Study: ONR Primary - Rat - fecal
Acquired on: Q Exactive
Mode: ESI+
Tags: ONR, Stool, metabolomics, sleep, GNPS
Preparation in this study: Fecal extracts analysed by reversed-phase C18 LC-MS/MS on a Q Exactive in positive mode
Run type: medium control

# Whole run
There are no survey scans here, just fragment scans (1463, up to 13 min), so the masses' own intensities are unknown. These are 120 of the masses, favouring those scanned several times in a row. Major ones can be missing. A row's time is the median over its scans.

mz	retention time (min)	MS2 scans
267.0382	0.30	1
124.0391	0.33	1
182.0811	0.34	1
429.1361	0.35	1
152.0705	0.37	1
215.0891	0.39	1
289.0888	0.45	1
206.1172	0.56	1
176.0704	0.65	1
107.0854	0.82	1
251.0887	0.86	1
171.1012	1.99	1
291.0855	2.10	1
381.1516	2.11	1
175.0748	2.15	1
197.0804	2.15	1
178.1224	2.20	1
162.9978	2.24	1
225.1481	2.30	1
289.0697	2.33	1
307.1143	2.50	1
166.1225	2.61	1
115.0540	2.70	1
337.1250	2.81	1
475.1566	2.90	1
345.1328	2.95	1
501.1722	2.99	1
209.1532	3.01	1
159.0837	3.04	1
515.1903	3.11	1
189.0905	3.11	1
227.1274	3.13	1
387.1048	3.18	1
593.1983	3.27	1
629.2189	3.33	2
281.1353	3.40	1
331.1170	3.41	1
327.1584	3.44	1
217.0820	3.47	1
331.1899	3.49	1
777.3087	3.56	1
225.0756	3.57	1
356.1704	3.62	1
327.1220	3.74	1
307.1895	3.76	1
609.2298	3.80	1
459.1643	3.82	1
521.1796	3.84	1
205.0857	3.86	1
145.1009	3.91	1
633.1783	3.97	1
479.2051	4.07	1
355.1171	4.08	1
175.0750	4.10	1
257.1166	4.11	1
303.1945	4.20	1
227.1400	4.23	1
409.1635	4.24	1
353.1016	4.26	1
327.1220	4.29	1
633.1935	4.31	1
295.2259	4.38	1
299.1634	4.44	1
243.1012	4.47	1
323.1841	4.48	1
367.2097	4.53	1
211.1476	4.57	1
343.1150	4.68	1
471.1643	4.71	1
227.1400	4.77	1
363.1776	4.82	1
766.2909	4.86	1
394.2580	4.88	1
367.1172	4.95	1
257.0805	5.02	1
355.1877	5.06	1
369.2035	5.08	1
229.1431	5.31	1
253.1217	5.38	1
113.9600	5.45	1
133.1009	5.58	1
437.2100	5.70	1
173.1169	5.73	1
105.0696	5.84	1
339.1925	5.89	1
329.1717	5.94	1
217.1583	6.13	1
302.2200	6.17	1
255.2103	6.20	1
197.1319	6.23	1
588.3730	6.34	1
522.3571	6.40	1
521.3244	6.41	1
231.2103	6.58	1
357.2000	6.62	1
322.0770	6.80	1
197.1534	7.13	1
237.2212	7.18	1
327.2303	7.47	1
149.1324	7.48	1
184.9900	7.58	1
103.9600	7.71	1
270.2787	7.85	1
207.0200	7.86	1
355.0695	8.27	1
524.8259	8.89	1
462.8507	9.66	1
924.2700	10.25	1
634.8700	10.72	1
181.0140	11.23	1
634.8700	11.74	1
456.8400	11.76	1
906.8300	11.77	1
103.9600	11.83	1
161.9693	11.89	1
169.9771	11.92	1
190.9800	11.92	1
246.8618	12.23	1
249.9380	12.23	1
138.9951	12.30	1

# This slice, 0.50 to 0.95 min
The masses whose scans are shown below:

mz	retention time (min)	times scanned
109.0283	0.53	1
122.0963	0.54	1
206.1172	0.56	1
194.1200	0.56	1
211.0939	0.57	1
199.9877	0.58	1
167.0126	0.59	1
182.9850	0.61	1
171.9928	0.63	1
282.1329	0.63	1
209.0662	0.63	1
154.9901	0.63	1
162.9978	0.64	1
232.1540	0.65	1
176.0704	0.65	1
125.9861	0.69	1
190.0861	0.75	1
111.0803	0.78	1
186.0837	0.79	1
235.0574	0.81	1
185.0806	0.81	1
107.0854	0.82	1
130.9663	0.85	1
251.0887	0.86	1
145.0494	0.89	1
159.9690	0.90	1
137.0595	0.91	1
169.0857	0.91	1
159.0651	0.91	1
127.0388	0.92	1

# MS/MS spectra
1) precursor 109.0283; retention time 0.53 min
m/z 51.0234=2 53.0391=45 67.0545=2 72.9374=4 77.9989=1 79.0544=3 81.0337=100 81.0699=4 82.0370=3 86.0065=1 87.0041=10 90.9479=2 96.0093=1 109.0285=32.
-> Ion formula C6H5O2+; adduct and structure open.
Possible structures (probability):
1,4-benzoquinone, O=C1C=CC(=O)C=C1 as [M+H]+ (0.27)
5-Hydroxymethyl-2-furancarboxaldehyde, O=Cc1ccc(CO)o1 as [M+H-H2O]+ (0.10)
1,2-Benzoquinone, O=C1C=CC=CC1=O as [M+H]+ (0.06)
none of these (0.57)
Fragment ions:
109.0285 C6H5O2+ (precursor)
81.0337 C5H5O+ (loss of CO)
53.0391 C4H5+ (loss of C2O2)

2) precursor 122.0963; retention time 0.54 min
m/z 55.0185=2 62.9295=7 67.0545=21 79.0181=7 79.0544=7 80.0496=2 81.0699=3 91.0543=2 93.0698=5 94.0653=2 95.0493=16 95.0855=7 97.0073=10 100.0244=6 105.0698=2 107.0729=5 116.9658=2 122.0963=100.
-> Ion formula C8H12N+; adduct and structure open.
Fragment ions:
122.0963 C8H12N+ (precursor)
107.0729 C7H9N+•
105.0698 C8H9+ (loss of NH3)
95.0855 C7H11+ (loss of HCN)
94.0653 C6H8N+ (loss of C2H4)
93.0698 C7H9+ (loss of CH3N)
91.0543 C7H7+ (loss of CH5N)
81.0699 C6H9+ (loss of C2H3N)
80.0496 C5H6N+ (loss of C3H6)
79.0544 C6H7+ (loss of C2H5N)
67.0545 C5H7+ (loss of C3H5N)

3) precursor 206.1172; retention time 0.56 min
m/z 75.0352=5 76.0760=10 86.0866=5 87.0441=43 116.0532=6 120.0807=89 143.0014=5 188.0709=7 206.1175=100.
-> Ion formula C12H16NO2+; adduct and structure open.
Fragment ions:
206.1175 C12H16NO2+ (precursor)
120.0807 C8H10N+ (loss of C4H6O2)
87.0441 C4H7O2+
76.0760 C3H10NO+

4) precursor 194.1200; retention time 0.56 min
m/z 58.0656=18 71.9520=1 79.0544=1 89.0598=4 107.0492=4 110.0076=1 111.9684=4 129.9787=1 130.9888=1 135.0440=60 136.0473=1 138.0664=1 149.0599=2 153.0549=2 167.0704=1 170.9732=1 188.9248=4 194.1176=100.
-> C11H16NO2+; most likely C11H15NO2 as [M+H]+. No structure assigned.
Possible structures for C11H15NO2 [M+H]+ (probability):
Butyl 4-aminobenzoate, CCCCOC(=O)c1ccc(N)cc1 (0.26)
pentyl pyridine-4-carboxylate, CCCCCOC(=O)c1ccncc1 (0.07)
none of these (0.67)
Fragment ions:
194.1176 C11H16NO2+ (precursor)
135.0440 C8H7O2+ (loss of C3H9N)
107.0492 C7H7O+ (loss of C4H9NO)
58.0656 C3H8N+

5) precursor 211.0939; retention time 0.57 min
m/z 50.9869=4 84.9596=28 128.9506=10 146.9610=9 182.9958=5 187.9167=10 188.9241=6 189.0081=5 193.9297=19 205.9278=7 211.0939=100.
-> Best ion formula, uncertain: C9H16NaO4+. A better scan would help confirm this.

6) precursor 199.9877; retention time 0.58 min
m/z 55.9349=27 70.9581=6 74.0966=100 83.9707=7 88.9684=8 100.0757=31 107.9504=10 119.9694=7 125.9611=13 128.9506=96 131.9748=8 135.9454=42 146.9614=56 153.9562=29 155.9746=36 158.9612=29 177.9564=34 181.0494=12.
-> Likely inorganic or metal-containing ion.

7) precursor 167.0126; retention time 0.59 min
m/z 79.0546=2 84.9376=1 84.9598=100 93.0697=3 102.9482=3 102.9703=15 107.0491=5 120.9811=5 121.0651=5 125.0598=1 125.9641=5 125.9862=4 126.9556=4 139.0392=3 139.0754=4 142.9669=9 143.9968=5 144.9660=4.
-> Likely inorganic or metal-containing ion.

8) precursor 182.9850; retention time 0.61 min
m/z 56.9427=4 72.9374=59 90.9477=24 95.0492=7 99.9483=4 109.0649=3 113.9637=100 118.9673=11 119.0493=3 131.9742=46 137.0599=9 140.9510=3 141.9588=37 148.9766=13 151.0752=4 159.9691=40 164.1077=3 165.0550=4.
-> Likely inorganic or metal-containing ion.

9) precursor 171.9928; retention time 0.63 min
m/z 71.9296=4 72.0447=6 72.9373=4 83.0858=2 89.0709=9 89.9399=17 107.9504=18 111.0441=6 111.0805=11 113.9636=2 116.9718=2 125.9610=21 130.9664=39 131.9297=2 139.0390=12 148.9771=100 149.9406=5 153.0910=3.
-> Likely inorganic or metal-containing ion.

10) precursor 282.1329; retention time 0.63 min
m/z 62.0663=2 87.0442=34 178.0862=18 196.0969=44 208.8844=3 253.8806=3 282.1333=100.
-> Tentatively Sanfetrinem, COC1CCCC2C1=C(C(=O)O)N1C(=O)C(C(C)O)C21 (C14H19NO5, [M+H]+).
Possible structures for C14H19NO5 [M+H]+ (probability):
Sanfetrinem, COC1CCCC2C1=C(C(=O)O)N1C(=O)C(C(C)O)C21 (0.51)
COC1CCC2C(=C(C(=O)O)N3C(=O)C(C(C)O)C23)C1 (0.08)
none of these (0.41)
Fragment ions:
282.1333 C14H20NO5+ (precursor)
196.0969 C10H14NO3+ (loss of C4H6O2)
178.0862 C10H12NO2+
87.0442 C4H7O2+

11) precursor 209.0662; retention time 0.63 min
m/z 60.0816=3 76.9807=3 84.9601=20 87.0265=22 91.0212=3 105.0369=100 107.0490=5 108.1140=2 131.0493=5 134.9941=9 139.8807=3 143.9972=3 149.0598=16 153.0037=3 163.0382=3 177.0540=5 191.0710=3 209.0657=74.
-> Best ion formula, uncertain: C8H17O2S2+.
Fragment ions:
209.0657 C8H17O2S2+ (precursor)
134.9941 C4H7OS2+ (loss of C4H10O)
107.0490 C7H7O+
105.0369 C4H9OS+
87.0265 C4H7S+

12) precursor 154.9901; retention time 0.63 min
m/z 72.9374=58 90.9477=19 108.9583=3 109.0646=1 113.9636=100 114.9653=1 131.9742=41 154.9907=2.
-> Likely inorganic or metal-containing ion.

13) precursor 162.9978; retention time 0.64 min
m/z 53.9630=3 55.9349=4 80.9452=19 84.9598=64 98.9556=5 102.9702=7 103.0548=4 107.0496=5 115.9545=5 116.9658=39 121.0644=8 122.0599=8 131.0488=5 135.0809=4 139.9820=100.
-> Likely inorganic or metal-containing ion.

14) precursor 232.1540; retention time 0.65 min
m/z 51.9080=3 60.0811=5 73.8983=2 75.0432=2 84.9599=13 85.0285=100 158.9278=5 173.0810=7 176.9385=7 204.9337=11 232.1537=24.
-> CAR 4:0, C11H21NO4, [M+H]+; acylcarnitine by its class-specific fragments. Branching and the place of the chain on the backbone are not determined.
Fragment ions:
232.1537 C11H22NO4+ (precursor)
173.0810 C8H13O4+ (loss of C3H9N)
85.0285 C4H5O2+
60.0811 C3H10N+

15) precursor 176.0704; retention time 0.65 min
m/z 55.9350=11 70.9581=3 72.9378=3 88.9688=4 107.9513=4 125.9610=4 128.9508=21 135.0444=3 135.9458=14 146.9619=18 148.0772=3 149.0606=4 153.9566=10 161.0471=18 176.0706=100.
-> Ion formula C10H10NO2+; adduct and structure open. A better scan would help confirm this.

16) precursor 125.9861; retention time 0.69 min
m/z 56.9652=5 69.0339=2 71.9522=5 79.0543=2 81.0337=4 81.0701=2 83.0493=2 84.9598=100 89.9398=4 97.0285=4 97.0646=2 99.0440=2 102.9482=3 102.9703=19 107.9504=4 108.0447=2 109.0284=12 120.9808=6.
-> Likely calcium adduct ion: CaC3H4NO2+.

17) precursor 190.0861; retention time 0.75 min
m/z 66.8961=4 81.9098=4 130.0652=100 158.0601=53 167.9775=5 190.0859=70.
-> C11H12NO2+; most likely C11H11NO2 as [M+H]+. No structure assigned.
Possible structures for C11H11NO2 [M+H]+ (probability):
5-(methoxymethyl)quinolin-8-ol, COCc1ccc(O)c2ncccc12 (0.12)
none of these (0.88)
Fragment ions:
190.0859 C11H12NO2+ (precursor)
158.0601 C10H8NO+ (loss of CH4O)
130.0652 C9H8N+ (loss of C2H4O2)

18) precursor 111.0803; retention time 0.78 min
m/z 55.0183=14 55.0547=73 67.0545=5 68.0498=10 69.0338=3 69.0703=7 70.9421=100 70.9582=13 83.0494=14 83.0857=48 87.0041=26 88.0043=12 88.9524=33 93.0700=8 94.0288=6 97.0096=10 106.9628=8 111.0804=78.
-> Ion formula C7H11O+; adduct and structure open.

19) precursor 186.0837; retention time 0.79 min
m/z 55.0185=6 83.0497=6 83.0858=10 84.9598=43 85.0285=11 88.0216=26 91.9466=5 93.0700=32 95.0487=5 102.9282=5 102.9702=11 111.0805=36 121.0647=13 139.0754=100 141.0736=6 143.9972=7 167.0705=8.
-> Ion formula C9H13O4+; adduct and structure open. What was isolated is the M+1 isotope of that ion.

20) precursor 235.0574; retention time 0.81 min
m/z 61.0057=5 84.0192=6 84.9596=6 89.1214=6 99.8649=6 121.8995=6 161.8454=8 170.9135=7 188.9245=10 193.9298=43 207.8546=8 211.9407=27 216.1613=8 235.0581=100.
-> Best ion formula, uncertain: C10H12NaO5+. Another ion of the same compound would help confirm this.

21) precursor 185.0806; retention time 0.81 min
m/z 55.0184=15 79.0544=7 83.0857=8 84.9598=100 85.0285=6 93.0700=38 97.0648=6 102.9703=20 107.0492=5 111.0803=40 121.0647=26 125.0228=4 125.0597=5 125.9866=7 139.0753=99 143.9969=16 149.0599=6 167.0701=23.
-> Ion formula C9H13O4+; adduct and structure open.
Fragment ions:
167.0701 C9H11O3+ (loss of H2O)
149.0599 C9H9O2+ (loss of 2 H2O)
139.0753 C8H11O2+ (loss of CH2O2)
125.0597 C7H9O2+ (loss of C2H4O2)
125.0228 C6H5O3+ (loss of C3H8O)
121.0647 C8H9O+ (loss of CH2O2 + H2O)
111.0803 C7H11O+ (loss of C2H2O3)
107.0492 C7H7O+ (loss of C2H6O3)
97.0648 C6H9O+ (loss of C3H4O3)
93.0700 C7H9+ (loss of C2H4O4)
85.0285 C4H5O2+
83.0857 C6H11+
79.0544 C6H7+
55.0184 C3H3O+

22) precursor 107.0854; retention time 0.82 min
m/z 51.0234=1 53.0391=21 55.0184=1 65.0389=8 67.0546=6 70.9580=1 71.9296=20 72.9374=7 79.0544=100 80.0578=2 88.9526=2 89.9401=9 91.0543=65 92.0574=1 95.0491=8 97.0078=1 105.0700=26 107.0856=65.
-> Ion formula C8H11+; adduct and structure open.
Fragment ions:
107.0856 C8H11+ (precursor)
91.0543 C7H7+ (loss of CH4)
79.0544 C6H7+ (loss of C2H4)
67.0546 C5H7+ (loss of C3H4)
65.0389 C5H5+ (loss of C3H6)
53.0391 C4H5+ (loss of C4H6)

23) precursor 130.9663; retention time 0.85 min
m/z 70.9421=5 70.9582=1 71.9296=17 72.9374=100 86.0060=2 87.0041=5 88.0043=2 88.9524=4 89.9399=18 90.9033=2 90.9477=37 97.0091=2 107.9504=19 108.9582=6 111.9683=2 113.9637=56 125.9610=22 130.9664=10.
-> Likely inorganic or metal-containing ion.

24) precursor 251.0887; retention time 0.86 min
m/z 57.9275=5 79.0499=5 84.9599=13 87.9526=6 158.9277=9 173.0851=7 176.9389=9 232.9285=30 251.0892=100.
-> Ion formula C11H16NaO5+; adduct and structure open. Another ion of the same compound would help confirm this.

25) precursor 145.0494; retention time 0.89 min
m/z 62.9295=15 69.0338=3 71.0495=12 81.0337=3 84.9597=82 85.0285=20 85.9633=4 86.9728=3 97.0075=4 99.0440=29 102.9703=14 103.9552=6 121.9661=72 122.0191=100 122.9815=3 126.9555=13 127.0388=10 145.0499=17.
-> Best ion formula, uncertain: C6H9O4+. Much of the strong signal is not assigned to this ion.

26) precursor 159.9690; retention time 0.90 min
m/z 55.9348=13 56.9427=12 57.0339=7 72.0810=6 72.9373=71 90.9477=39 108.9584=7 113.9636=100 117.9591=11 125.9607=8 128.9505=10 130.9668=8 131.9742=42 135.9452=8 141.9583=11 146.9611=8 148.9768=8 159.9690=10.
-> Likely inorganic or metal-containing ion.

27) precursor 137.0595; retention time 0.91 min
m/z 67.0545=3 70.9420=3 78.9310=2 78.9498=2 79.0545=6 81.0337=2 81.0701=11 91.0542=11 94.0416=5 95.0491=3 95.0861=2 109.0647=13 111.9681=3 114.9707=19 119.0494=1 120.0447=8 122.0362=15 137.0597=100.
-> Ion formula C8H9O2+; adduct and structure open.
Fragment ions:
137.0597 C8H9O2+ (precursor)
122.0362 C7H6O2+•
119.0494 C8H7O+ (loss of H2O)
109.0647 C7H9O+ (loss of CO)
95.0491 C6H7O+ (loss of C2H2O)
94.0416 C6H6O+•
91.0542 C7H7+ (loss of CH2O2)
81.0701 C6H9+ (loss of C2O2)
81.0337 C5H5O+ (loss of C3H4O)
79.0545 C6H7+ (loss of C2H2O2)
67.0545 C5H7+ (loss of C3H2O2)

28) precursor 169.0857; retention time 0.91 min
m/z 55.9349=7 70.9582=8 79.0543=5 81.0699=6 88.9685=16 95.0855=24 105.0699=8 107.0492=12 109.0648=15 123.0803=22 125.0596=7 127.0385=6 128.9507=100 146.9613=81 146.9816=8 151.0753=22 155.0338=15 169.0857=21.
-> Ion formula C9H13O3+; adduct and structure open. Much of the strong signal is not assigned to this ion.

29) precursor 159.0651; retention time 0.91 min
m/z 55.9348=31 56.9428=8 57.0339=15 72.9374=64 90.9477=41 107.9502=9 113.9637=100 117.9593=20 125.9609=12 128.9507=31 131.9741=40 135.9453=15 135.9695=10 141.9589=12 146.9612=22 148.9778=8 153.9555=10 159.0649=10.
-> Best ion formula, uncertain: C7H11O4+. This spectrum alone may not be enough to confirm it. Much of the strong signal is not assigned to this ion.

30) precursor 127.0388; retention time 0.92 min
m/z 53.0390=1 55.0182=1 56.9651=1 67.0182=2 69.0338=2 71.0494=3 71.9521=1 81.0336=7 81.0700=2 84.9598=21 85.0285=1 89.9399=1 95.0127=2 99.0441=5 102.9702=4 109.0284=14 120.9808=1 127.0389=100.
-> Ion formula C6H7O3+; adduct and structure open.
Fragment ions:
127.0389 C6H7O3+ (precursor)
109.0284 C6H5O2+ (loss of H2O)
99.0441 C5H7O2+ (loss of CO)
95.0127 C5H3O2+ (loss of CH4O)
81.0336 C5H5O+ (loss of CH2O2)
71.0494 C4H7O+ (loss of C2O2)
69.0338 C4H5O+ (loss of C2H2O2)
67.0182 C4H3O+ (loss of C2H4O2)
55.0182 C3H3O+ (loss of C3H4O2)
53.0390 C4H5+ (loss of C2H2O3)

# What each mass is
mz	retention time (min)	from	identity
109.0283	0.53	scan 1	C6H5O2+
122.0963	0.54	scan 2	C8H12N+
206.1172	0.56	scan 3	C12H16NO2+
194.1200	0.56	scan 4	probably C11H15NO2 [M+H]+
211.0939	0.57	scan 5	tentatively C9H16NaO4+
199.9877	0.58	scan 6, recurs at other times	probably an inorganic or metal-containing ion (perhaps background, or a peak's tail)
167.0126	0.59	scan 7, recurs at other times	probably an inorganic or metal-containing ion (perhaps background, or a peak's tail)
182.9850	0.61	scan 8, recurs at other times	probably an inorganic or metal-containing ion (perhaps background, or a peak's tail)
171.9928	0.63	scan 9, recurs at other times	probably an inorganic or metal-containing ion (perhaps background, or a peak's tail)
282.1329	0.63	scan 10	tentatively Sanfetrinem, C14H19NO5 [M+H]+
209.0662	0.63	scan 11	tentatively C8H17O2S2+
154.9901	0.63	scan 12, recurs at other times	probably an inorganic or metal-containing ion (perhaps background, or a peak's tail)
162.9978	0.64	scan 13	probably an inorganic or metal-containing ion
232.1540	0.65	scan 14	CAR 4:0, C11H21NO4 [M+H]+
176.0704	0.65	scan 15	probably C10H10NO2+
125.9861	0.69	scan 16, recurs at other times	probably a calcium adduct ion (perhaps background, or a peak's tail)
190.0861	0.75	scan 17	probably C11H11NO2 [M+H]+
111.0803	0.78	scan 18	probably C7H11O+
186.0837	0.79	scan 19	perhaps an isotope peak of C9H13O4+
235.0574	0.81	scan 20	tentatively C10H12NaO5+
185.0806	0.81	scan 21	C9H13O4+
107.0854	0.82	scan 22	C8H11+
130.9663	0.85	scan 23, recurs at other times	probably an inorganic or metal-containing ion (perhaps background, or a peak's tail)
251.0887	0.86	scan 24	probably C11H16NaO5+
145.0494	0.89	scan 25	tentatively C6H9O4+ (the spectrum may be mixed)
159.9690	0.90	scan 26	probably an inorganic or metal-containing ion
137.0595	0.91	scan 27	C8H9O2+
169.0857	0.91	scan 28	probably C9H13O3+ (the spectrum may be mixed)
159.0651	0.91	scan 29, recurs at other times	tentatively C7H11O4+ (the spectrum may be mixed) (perhaps background, or a peak's tail)
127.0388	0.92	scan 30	C6H7O3+